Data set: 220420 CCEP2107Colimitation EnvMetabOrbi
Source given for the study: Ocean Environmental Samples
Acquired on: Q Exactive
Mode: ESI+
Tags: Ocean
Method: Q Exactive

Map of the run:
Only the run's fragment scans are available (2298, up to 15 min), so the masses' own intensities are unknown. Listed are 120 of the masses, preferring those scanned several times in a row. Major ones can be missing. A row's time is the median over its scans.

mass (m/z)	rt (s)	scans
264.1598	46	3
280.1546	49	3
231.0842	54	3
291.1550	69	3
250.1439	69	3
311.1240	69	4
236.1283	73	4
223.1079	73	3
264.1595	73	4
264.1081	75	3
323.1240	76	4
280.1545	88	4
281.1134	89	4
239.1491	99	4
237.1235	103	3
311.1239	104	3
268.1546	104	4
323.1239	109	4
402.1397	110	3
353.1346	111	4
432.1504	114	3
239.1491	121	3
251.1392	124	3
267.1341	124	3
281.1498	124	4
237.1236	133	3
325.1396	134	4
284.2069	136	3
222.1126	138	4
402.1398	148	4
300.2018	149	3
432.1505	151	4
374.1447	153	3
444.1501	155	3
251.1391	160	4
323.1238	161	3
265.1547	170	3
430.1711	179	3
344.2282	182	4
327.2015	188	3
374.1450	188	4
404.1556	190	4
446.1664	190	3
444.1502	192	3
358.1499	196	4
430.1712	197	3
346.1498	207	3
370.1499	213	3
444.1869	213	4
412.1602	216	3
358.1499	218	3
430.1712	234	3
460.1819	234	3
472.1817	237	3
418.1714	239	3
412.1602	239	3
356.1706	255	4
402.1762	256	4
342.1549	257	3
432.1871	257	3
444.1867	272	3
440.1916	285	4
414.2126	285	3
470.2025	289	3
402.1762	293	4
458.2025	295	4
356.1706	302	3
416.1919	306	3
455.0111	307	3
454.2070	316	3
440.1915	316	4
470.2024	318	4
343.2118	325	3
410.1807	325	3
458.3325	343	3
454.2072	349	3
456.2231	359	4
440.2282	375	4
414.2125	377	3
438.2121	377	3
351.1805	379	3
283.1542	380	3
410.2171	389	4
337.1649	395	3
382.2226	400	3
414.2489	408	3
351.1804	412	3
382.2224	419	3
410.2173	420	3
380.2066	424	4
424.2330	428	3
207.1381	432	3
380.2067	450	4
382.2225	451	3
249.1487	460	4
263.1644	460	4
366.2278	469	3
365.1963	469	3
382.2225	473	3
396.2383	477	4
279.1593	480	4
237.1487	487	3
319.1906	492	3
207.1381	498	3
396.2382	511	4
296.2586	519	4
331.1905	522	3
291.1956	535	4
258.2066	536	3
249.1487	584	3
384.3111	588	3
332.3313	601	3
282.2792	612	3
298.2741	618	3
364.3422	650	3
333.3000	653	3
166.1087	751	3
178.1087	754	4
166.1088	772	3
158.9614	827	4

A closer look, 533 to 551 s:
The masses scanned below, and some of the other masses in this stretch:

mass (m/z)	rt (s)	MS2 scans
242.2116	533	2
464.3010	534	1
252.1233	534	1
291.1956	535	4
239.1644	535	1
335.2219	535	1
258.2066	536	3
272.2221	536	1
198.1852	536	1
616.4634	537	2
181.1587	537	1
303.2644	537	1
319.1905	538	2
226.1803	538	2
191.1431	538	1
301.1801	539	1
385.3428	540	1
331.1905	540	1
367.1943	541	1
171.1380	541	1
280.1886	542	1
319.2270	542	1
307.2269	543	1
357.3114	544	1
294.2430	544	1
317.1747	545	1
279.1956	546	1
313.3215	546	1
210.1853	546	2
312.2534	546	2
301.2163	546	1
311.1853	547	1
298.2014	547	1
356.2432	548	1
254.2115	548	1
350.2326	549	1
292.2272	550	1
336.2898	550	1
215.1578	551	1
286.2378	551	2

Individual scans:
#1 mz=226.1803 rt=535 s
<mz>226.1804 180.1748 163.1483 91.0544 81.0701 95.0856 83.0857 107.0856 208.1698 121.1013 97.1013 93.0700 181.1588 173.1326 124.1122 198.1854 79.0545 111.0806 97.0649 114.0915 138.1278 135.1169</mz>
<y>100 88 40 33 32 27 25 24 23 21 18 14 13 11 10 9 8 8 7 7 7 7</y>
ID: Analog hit: Brassylic acid | O=C(O)CCCCCCCCCCCC(=O)O | [M+H-H2O]+ | delta -0.9840 | +HN -O. (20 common, 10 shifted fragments) Ion formula C13H24NO2+. Most simply O replaced by NH (such as acid to amide), position undetermined. The scaffold is a hypothesis.
Peak formulas, by exact mass: m/z 79.0545 C6H7+ | m/z 81.0701 C6H9+ | m/z 83.0857 C6H11+ | m/z 91.0544 C7H7+ | m/z 93.0700 C7H9+ | m/z 95.0856 C7H11+ | m/z 97.0649 C6H9O+ | m/z 97.1013 C7H13+ | m/z 107.0856 C8H11+ | m/z 111.0806 C7H11O+ | m/z 114.0915 C6H12NO+ | m/z 124.1122 C8H14N+ | m/z 135.1169 C10H15+ loss of C3H9NO2 | m/z 138.1278 C9H16N+ loss of C4H8O2 | m/z 163.1483 C12H19+ loss of CH5NO2 | m/z 173.1326 C13H17+ loss of 2 H2O + NH3 | m/z 180.1748 C12H22N+ loss of CH2O2 | m/z 181.1588 C12H21O+ loss of CH3NO | m/z 208.1698 C13H22NO+ loss of H2O | m/z 226.1804 C13H24NO2+ precursor

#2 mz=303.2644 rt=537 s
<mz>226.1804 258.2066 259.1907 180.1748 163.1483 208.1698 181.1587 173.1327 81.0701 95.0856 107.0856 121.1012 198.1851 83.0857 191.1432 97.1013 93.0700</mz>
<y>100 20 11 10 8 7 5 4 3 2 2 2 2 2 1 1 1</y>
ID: Ion formula probably C16H35N2O3+.
Peak formulas, by exact mass: m/z 163.1483 C12H19+ | m/z 208.1698 C13H22NO+ | m/z 226.1804 C13H24NO2+ | m/z 258.2066 C14H28NO3+ loss of C2H7N

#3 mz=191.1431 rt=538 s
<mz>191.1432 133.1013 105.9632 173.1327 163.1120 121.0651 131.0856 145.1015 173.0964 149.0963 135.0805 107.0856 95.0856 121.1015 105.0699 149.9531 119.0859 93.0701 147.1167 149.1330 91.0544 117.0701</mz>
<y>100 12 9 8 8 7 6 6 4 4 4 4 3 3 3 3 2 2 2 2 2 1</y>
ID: Composition C13H19O+; not identified further.
Peak formulas, by exact mass: m/z 91.0544 C7H7+ | m/z 93.0701 C7H9+ loss of C6H10O | m/z 95.0856 C7H11+ loss of C6H8O | m/z 105.0699 C8H9+ loss of C5H10O | m/z 107.0856 C8H11+ loss of C5H8O | m/z 117.0701 C9H9+ loss of C4H10O | m/z 119.0859 C9H11+ loss of C4H8O | m/z 121.0651 C8H9O+ loss of C5H10 | m/z 131.0856 C10H11+ loss of C3H8O | m/z 147.1167 C11H15+ loss of C2H4O | m/z 149.0963 C10H13O+ loss of C3H6 | m/z 149.1330 C11H17+ loss of C2H2O | m/z 163.1120 C11H15O+ loss of C2H4 | m/z 173.1327 C13H17+ loss of H2O | m/z 191.1432 C13H19O+ precursor

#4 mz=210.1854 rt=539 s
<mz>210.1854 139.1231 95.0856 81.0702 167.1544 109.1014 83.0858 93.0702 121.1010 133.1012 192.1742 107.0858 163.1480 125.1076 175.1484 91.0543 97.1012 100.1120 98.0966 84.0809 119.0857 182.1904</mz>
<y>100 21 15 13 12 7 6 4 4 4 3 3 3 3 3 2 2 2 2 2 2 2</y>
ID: Composition C13H24NO+; not identified further.
Peak formulas, by exact mass: m/z 81.0702 C6H9+ | m/z 83.0858 C6H11+ | m/z 84.0809 C5H10N+ | m/z 91.0543 C7H7+ | m/z 93.0702 C7H9+ | m/z 95.0856 C7H11+ | m/z 97.1012 C7H13+ | m/z 98.0966 C6H12N+ | m/z 100.1120 C6H14N+ | m/z 107.0858 C8H11+ | m/z 109.1014 C8H13+ | m/z 163.1480 C12H19+ loss of CH5NO | m/z 175.1484 C13H19+ loss of H2O + NH3 | m/z 182.1904 C12H24N+ loss of CO | m/z 192.1742 C13H22N+ loss of H2O | m/z 210.1854 C13H24NO+ precursor

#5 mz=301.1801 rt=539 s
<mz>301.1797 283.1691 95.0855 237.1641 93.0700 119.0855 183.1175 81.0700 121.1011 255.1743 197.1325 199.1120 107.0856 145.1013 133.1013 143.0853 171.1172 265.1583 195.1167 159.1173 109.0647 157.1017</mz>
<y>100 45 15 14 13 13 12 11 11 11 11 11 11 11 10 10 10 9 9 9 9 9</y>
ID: Composition C19H25O3+; not identified further.
Peak formulas, by exact mass: m/z 81.0700 C6H9+ | m/z 93.0700 C7H9+ | m/z 95.0855 C7H11+ | m/z 107.0856 C8H11+ | m/z 109.0647 C7H9O+ | m/z 119.0855 C9H11+ | m/z 143.0853 C11H11+ | m/z 157.1017 C12H13+ | m/z 159.1173 C12H15+ | m/z 171.1172 C13H15+ | m/z 183.1175 C14H15+ | m/z 195.1167 C15H15+ | m/z 197.1325 C15H17+ | m/z 199.1120 C14H15O+ | m/z 237.1641 C18H21+ loss of CH2O2 + H2O | m/z 255.1743 C18H23O+ loss of CH2O2 | m/z 265.1583 C19H21O+ loss of 2 H2O | m/z 283.1691 C19H23O2+ loss of H2O | m/z 301.1797 C19H25O3+ precursor

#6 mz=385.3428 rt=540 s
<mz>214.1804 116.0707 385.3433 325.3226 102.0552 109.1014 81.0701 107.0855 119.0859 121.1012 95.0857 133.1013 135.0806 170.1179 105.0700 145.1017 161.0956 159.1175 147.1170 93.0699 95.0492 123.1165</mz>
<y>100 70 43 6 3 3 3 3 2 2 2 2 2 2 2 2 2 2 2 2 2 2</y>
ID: Likely formula C22H44N2O3 ([M+H]+, ion C22H45N2O3+).
Peak formulas, by exact mass: m/z 116.0707 C5H10NO2+ | m/z 214.1804 C12H24NO2+ | m/z 325.3226 C20H41N2O+ loss of C2H4O2 | m/z 385.3433 C22H45N2O3+ precursor

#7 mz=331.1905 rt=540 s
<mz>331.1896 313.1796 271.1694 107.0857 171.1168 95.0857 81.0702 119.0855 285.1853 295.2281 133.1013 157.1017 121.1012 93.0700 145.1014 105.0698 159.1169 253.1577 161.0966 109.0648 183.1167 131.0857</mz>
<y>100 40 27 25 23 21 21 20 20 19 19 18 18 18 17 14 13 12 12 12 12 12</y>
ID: Composition C20H27O4+; not identified further.
Peak formulas, by exact mass: m/z 81.0702 C6H9+ | m/z 93.0700 C7H9+ | m/z 95.0857 C7H11+ | m/z 105.0698 C8H9+ | m/z 107.0857 C8H11+ | m/z 109.0648 C7H9O+ | m/z 119.0855 C9H11+ | m/z 131.0857 C10H11+ | m/z 157.1017 C12H13+ | m/z 159.1169 C12H15+ | m/z 161.0966 C11H13O+ | m/z 171.1168 C13H15+ | m/z 183.1167 C14H15+ | m/z 271.1694 C18H23O2+ loss of C2H4O2 | m/z 285.1853 C19H25O2+ loss of CH2O2 | m/z 313.1796 C20H25O3+ loss of H2O | m/z 331.1896 C20H27O4+ precursor

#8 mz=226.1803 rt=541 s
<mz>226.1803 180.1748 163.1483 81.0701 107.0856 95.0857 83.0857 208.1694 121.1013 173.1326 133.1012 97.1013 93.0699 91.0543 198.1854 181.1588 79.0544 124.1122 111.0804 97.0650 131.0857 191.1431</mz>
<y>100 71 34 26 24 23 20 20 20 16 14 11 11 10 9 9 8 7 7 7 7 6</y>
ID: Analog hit: Brassylic acid | O=C(O)CCCCCCCCCCCC(=O)O | [M+H-H2O]+ | delta -0.9840 | +HN -O. 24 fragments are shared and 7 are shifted. Ion formula C13H24NO2+. Probably O replaced by NH (such as acid to amide); the site is not known. The formula is firmer than the structure.
Peak formulas, by exact mass: m/z 79.0544 C6H7+ | m/z 81.0701 C6H9+ | m/z 83.0857 C6H11+ | m/z 91.0543 C7H7+ | m/z 93.0699 C7H9+ | m/z 95.0857 C7H11+ | m/z 97.0650 C6H9O+ | m/z 97.1013 C7H13+ | m/z 107.0856 C8H11+ | m/z 111.0804 C7H11O+ | m/z 124.1122 C8H14N+ | m/z 131.0857 C10H11+ | m/z 163.1483 C12H19+ loss of CH5NO2 | m/z 173.1326 C13H17+ loss of 2 H2O + NH3 | m/z 180.1748 C12H22N+ loss of CH2O2 | m/z 181.1588 C12H21O+ loss of CH3NO | m/z 191.1431 C13H19O+ loss of H2O + NH3 | m/z 208.1694 C13H22NO+ loss of H2O | m/z 226.1803 C13H24NO2+ precursor

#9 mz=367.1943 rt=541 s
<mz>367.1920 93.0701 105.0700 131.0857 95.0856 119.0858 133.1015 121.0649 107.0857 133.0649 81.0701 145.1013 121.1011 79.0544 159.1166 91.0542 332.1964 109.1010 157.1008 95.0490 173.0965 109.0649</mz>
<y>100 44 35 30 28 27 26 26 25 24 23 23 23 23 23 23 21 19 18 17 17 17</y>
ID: Ranked ion formulas (unconfirmed): C20H31O4S+, score 0.74. The first would be C20H30O4S as [M+H]+. Assuming C20H31O4S+: fragments: 173.0965 C12H13O+, 159.1166 C12H15+, 157.1008 C12H13+, 133.0649 C9H9O+, 131.0857 C10H11+, 121.0649 C8H9O+, 119.0858 C9H11+, 109.1010 C8H13+, 109.0649 C7H9O+, 107.0857 C8H11+, 105.0700 C8H9+, 95.0856 C7H11+, 95.0490 C6H7O+, 93.0701 C7H9+, 91.0542 C7H7+, 81.0701 C6H9+, 79.0544 C6H7+. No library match.

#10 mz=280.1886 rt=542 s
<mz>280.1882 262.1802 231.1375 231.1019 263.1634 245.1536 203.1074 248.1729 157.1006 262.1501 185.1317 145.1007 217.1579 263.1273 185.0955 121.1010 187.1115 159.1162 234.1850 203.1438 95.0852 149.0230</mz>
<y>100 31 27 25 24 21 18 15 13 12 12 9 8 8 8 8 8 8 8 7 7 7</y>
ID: Composition C14H27NNaO3+; not identified further. This ion alone may not settle the call.

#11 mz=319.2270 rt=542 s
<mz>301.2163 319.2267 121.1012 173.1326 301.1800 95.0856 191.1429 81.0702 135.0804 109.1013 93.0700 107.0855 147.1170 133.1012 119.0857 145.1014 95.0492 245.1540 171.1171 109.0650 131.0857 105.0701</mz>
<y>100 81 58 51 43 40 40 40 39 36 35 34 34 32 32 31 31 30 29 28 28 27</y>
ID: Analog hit: FA 18:4+1O | CCC=CCC1C(=O)C=CC1CCCCCCCC(=O)O | [M+H-H2O]+ | delta +44.0262 | +C2H4O. 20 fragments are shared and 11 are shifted. Ion formula C20H31O3+. The link is tentative.
Peak formulas, by exact mass: m/z 81.0702 C6H9+ | m/z 93.0700 C7H9+ | m/z 95.0492 C6H7O+ | m/z 95.0856 C7H11+ | m/z 105.0701 C8H9+ | m/z 107.0855 C8H11+ | m/z 109.0650 C7H9O+ | m/z 109.1013 C8H13+ | m/z 119.0857 C9H11+ | m/z 131.0857 C10H11+ | m/z 147.1170 C11H15+ | m/z 171.1171 C13H15+ | m/z 173.1326 C13H17+ | m/z 191.1429 C13H19O+ | m/z 245.1540 C16H21O2+ loss of C4H10O | m/z 301.2163 C20H29O2+ loss of H2O | m/z 319.2267 C20H31O3+ precursor

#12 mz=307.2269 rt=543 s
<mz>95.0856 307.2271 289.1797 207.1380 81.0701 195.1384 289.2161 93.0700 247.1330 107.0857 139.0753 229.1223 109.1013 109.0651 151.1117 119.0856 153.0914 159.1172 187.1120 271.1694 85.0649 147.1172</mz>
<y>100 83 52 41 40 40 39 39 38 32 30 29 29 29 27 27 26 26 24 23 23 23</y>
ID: Likely formula C19H30O3 ([M+H]+, ion C19H31O3+).
Possible structures for C19H30O3 [M+H]+ (probability): Oxandrolone, CC12COC(=O)CC1CCC1C2CCC2(C)C1CCC2(C)O 16% | beta-AET, CC12CCC(O)CC1=CC(O)C1C2CCC2(C)C(O)CCC12 4% | other 80%
Peak formulas, by exact mass: m/z 81.0701 C6H9+ | m/z 85.0649 C5H9O+ | m/z 93.0700 C7H9+ | m/z 95.0856 C7H11+ | m/z 107.0857 C8H11+ | m/z 109.0651 C7H9O+ | m/z 109.1013 C8H13+ | m/z 119.0856 C9H11+ | m/z 139.0753 C8H11O2+ | m/z 147.1172 C11H15+ | m/z 151.1117 C10H15O+ | m/z 153.0914 C9H13O2+ | m/z 159.1172 C12H15+ | m/z 195.1384 C12H19O2+ | m/z 207.1380 C13H19O2+ | m/z 289.2161 C19H29O2+ loss of H2O | m/z 307.2271 C19H31O3+ precursor

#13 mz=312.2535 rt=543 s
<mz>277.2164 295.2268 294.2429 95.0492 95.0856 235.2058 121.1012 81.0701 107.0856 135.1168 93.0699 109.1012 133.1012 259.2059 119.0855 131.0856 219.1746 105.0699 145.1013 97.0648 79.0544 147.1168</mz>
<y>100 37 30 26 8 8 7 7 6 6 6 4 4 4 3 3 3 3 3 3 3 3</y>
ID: Composition C18H34NO3+; not identified further.
Peak formulas, by exact mass: m/z 81.0701 C6H9+ | m/z 93.0699 C7H9+ | m/z 95.0492 C6H7O+ | m/z 95.0856 C7H11+ | m/z 107.0856 C8H11+ | m/z 135.1168 C10H15+ | m/z 235.2058 C16H27O+ loss of C2H7NO2 | m/z 277.2164 C18H29O2+ loss of H2O + NH3 | m/z 294.2429 C18H32NO2+ loss of H2O | m/z 295.2268 C18H31O3+ loss of NH3

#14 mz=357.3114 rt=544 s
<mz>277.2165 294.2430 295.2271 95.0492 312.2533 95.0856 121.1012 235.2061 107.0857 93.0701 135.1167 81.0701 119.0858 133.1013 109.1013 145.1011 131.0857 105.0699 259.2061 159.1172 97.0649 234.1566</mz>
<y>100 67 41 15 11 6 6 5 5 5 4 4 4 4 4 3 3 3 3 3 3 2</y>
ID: Ion formula probably C20H41N2O3+. The call may need more than this one scan. Some main peaks are unassigned, so the spectrum may be mixed.

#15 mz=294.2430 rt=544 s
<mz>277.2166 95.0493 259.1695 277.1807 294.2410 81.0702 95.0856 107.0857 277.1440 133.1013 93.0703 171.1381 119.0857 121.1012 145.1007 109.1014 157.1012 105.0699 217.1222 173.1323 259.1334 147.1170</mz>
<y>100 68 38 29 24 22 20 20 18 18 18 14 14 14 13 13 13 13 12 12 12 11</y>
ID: Composition C18H32NO2+; not identified further.
Peak formulas, by exact mass: m/z 81.0702 C6H9+ | m/z 93.0703 C7H9+ | m/z 95.0493 C6H7O+ | m/z 95.0856 C7H11+ | m/z 105.0699 C8H9+ | m/z 107.0857 C8H11+ | m/z 109.1014 C8H13+ | m/z 119.0857 C9H11+ | m/z 147.1170 C11H15+ | m/z 157.1012 C12H13+ | m/z 171.1381 C10H19O2+ | m/z 277.2166 C18H29O2+ loss of NH3 | m/z 294.2410 C18H32NO2+ precursor

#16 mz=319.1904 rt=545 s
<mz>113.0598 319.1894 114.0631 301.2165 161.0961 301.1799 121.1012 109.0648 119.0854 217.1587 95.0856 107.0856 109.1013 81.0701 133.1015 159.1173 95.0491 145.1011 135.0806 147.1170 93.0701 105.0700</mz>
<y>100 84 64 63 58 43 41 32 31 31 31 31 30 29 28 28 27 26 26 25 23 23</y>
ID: Composition C19H27O4+; not identified further.
Peak formulas, by exact mass: m/z 81.0701 C6H9+ | m/z 93.0701 C7H9+ | m/z 95.0491 C6H7O+ | m/z 95.0856 C7H11+ | m/z 105.0700 C8H9+ | m/z 107.0856 C8H11+ | m/z 109.0648 C7H9O+ | m/z 109.1013 C8H13+ | m/z 113.0598 C6H9O2+ | m/z 119.0854 C9H11+ | m/z 147.1170 C11H15+ | m/z 159.1173 C12H15+ | m/z 161.0961 C11H13O+ | m/z 217.1587 C15H21O+ | m/z 301.1799 C19H25O3+ loss of H2O | m/z 319.1894 C19H27O4+ precursor

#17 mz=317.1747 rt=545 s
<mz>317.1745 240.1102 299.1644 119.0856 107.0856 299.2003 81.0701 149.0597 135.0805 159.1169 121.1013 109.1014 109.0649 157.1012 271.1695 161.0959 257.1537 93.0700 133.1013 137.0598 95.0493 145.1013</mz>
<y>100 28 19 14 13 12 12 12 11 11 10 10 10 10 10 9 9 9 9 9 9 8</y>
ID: Composition C19H25O4+; not identified further.
Peak formulas, by exact mass: m/z 81.0701 C6H9+ | m/z 93.0700 C7H9+ | m/z 95.0493 C6H7O+ | m/z 107.0856 C8H11+ | m/z 109.0649 C7H9O+ | m/z 109.1014 C8H13+ | m/z 119.0856 C9H11+ | m/z 137.0598 C8H9O2+ | m/z 149.0597 C9H9O2+ | m/z 157.1012 C12H13+ | m/z 159.1169 C12H15+ | m/z 161.0959 C11H13O+ | m/z 257.1537 C17H21O2+ loss of C2H4O2 | m/z 271.1695 C18H23O2+ loss of CH2O2 | m/z 299.1644 C19H23O3+ loss of H2O | m/z 317.1745 C19H25O4+ precursor

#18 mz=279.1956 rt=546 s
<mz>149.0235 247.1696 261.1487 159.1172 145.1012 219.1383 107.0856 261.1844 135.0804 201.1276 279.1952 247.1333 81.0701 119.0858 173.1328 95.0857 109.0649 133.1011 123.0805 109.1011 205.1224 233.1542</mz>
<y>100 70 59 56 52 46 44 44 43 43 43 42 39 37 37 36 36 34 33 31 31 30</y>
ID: Composition C17H27O3+; not identified further.
Peak formulas, by exact mass: m/z 81.0701 C6H9+ | m/z 95.0857 C7H11+ | m/z 107.0856 C8H11+ | m/z 109.0649 C7H9O+ | m/z 109.1011 C8H13+ | m/z 119.0858 C9H11+ | m/z 123.0805 C8H11O+ | m/z 159.1172 C12H15+ | m/z 173.1328 C13H17+ | m/z 201.1276 C14H17O+ | m/z 205.1224 C13H17O2+ loss of C4H10O | m/z 219.1383 C14H19O2+ loss of C3H8O | m/z 233.1542 C15H21O2+ loss of C2H6O | m/z 247.1696 C16H23O2+ loss of CH4O | m/z 261.1844 C17H25O2+ loss of H2O | m/z 279.1952 C17H27O3+ precursor

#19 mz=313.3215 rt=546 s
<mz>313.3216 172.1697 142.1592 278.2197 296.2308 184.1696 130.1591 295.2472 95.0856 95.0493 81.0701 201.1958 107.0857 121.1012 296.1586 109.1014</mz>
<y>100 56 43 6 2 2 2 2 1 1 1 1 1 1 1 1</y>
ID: Likely formula C19H40N2O ([M+H]+, ion C19H41N2O+).
Possible structures for C19H40N2O [M+H]+ (probability): CCCCCCCCNCCC(=O)NCCCCCCCC (in silico) 10% | other 90%
Peak formulas, by exact mass: m/z 142.1592 C9H20N+ | m/z 172.1697 C10H22NO+ | m/z 313.3216 C19H41N2O+ precursor

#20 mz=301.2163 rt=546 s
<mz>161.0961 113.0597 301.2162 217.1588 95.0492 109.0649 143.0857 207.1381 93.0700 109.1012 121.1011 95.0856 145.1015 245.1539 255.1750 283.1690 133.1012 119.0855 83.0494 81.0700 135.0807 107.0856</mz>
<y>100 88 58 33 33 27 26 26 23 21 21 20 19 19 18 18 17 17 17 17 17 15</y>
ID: Composition C20H29O2+; not identified further.
Peak formulas, by exact mass: m/z 81.0700 C6H9+ | m/z 83.0494 C5H7O+ | m/z 93.0700 C7H9+ | m/z 95.0492 C6H7O+ | m/z 95.0856 C7H11+ | m/z 107.0856 C8H11+ | m/z 109.0649 C7H9O+ | m/z 109.1012 C8H13+ | m/z 113.0597 C6H9O2+ | m/z 119.0855 C9H11+ | m/z 143.0857 C11H11+ | m/z 161.0961 C11H13O+ | m/z 207.1381 C13H19O2+ loss of C7H10 | m/z 217.1588 C15H21O+ loss of C5H8O | m/z 245.1539 C16H21O2+ loss of C4H8 | m/z 255.1750 C18H23O+ loss of C2H6O | m/z 301.2162 C20H29O2+ precursor

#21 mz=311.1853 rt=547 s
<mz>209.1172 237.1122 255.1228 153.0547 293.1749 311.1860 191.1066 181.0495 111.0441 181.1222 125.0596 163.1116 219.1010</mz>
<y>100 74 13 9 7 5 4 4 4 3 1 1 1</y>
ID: Ion formula probably C17H27O5+.
Peak formulas, by exact mass: m/z 111.0441 C6H7O2+ | m/z 153.0547 C8H9O3+ | m/z 181.0495 C9H9O4+ | m/z 191.1066 C12H15O2+ | m/z 209.1172 C12H17O3+ | m/z 237.1122 C13H17O4+ loss of C4H10O | m/z 255.1228 C13H19O5+ loss of C4H8 | m/z 293.1749 C17H25O4+ loss of H2O | m/z 311.1860 C17H27O5+ precursor

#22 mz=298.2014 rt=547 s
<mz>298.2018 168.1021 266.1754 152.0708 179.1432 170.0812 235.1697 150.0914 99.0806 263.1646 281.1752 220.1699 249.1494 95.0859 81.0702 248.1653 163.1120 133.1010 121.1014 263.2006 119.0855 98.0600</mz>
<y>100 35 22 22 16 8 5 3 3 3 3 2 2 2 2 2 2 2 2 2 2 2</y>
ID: Composition C16H28NO4+; not identified further.
Peak formulas, by exact mass: m/z 81.0702 C6H9+ | m/z 95.0859 C7H11+ | m/z 98.0600 C5H8NO+ | m/z 99.0806 C6H11O+ | m/z 119.0855 C9H11+ | m/z 150.0914 C9H12NO+ | m/z 152.0708 C8H10NO2+ | m/z 163.1120 C11H15O+ | m/z 168.1021 C9H14NO2+ | m/z 170.0812 C8H12NO3+ | m/z 179.1432 C12H19O+ | m/z 220.1699 C14H22NO+ loss of C2H6O3 | m/z 235.1697 C15H23O2+ loss of CH5NO2 | m/z 248.1653 C15H22NO2+ | m/z 249.1494 C15H21O3+ | m/z 263.1646 C16H23O3+ loss of H2O + NH3 | m/z 266.1754 C15H24NO3+ loss of CH4O | m/z 281.1752 C16H25O4+ loss of NH3 | m/z 298.2018 C16H28NO4+ precursor

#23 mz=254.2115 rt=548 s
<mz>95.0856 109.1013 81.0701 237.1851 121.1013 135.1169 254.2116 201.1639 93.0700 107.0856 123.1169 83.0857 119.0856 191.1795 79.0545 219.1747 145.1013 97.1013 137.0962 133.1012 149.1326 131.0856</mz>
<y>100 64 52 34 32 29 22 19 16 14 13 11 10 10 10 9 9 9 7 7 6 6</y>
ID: Composition C15H28NO2+; not identified further.
Peak formulas, by exact mass: m/z 79.0545 C6H7+ | m/z 81.0701 C6H9+ | m/z 83.0857 C6H11+ | m/z 93.0700 C7H9+ | m/z 95.0856 C7H11+ | m/z 97.1013 C7H13+ | m/z 107.0856 C8H11+ | m/z 109.1013 C8H13+ | m/z 119.0856 C9H11+ | m/z 123.1169 C9H15+ | m/z 131.0856 C10H11+ | m/z 135.1169 C10H15+ | m/z 137.0962 C9H13O+ | m/z 149.1326 C11H17+ | m/z 191.1795 C14H23+ loss of CH5NO2 | m/z 201.1639 C15H21+ loss of 2 H2O + NH3 | m/z 219.1747 C15H23O+ loss of H2O + NH3 | m/z 237.1851 C15H25O2+ loss of NH3 | m/z 254.2116 C15H28NO2+ precursor

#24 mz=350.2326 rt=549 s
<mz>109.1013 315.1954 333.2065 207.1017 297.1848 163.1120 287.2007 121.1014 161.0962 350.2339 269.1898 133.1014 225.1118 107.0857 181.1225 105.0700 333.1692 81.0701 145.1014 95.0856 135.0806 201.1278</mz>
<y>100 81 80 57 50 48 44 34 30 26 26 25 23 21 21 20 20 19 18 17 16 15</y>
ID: Likely formula C20H28O4 ([M+NH4]+, ion C20H32NO4+).
Peak formulas, by exact mass: m/z 81.0701 C6H9+ | m/z 95.0856 C7H11+ | m/z 105.0700 C8H9+ | m/z 107.0857 C8H11+ | m/z 109.1013 C8H13+ | m/z 161.0962 C11H13O+ | m/z 163.1120 C11H15O+ | m/z 181.1225 C11H17O2+ | m/z 201.1278 C14H17O+ | m/z 207.1017 C12H15O3+ | m/z 225.1118 C12H17O4+ | m/z 269.1898 C19H25O+ | m/z 287.2007 C19H27O2+ loss of CH5NO2 | m/z 297.1848 C20H25O2+ loss of 2 H2O + NH3 | m/z 315.1954 C20H27O3+ loss of H2O + NH3 | m/z 333.2065 C20H29O4+ loss of NH3 | m/z 350.2339 C20H32NO4+ precursor

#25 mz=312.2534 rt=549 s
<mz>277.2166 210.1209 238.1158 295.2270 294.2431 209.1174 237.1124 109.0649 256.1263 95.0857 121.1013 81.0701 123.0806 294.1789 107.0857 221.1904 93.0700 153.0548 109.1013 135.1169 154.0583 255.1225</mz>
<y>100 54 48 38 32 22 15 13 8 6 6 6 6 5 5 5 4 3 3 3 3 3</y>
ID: Composition C18H34NO3+; not identified further.
Peak formulas, by exact mass: m/z 81.0701 C6H9+ | m/z 93.0700 C7H9+ | m/z 95.0857 C7H11+ | m/z 107.0857 C8H11+ | m/z 109.0649 C7H9O+ | m/z 123.0806 C8H11O+ | m/z 221.1904 C15H25O+ loss of C3H9NO2 | m/z 277.2166 C18H29O2+ loss of H2O + NH3 | m/z 294.2431 C18H32NO2+ loss of H2O | m/z 295.2270 C18H31O3+ loss of NH3

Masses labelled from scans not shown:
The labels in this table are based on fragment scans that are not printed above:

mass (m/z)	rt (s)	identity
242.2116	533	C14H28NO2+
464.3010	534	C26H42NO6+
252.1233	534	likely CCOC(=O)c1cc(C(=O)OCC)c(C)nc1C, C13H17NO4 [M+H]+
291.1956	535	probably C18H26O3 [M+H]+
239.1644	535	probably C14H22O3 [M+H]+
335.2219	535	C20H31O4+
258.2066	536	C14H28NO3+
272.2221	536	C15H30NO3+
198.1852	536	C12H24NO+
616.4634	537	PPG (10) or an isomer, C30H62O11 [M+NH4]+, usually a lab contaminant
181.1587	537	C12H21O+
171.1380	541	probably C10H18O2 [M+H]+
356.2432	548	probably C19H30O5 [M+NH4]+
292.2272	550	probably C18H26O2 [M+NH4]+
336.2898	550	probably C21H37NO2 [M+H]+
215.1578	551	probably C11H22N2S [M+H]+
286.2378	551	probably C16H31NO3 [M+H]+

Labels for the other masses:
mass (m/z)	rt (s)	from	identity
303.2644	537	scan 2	tentatively C16H35N2O3+
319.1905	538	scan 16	C19H27O4+
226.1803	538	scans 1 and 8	C13H24NO2+
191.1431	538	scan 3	C13H19O+
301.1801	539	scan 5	C19H25O3+
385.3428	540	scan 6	probably C22H44N2O3 [M+H]+
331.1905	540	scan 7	C20H27O4+
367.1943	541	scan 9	unassigned
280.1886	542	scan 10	probably C14H27NNaO3+
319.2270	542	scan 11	C20H31O3+
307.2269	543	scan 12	probably C19H30O3 [M+H]+
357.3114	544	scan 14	tentatively C20H41N2O3+ (the spectrum may be mixed)
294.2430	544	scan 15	C18H32NO2+
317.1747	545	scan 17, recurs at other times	C19H25O4+ (perhaps background, or a peak's tail)
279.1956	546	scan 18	C17H27O3+
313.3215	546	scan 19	probably C19H40N2O [M+H]+
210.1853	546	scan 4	C13H24NO+
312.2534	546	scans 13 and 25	C18H34NO3+
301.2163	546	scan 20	C20H29O2+
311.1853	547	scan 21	tentatively C17H27O5+
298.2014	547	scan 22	C16H28NO4+
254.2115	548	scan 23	C15H28NO2+
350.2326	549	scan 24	probably C20H28O4 [M+NH4]+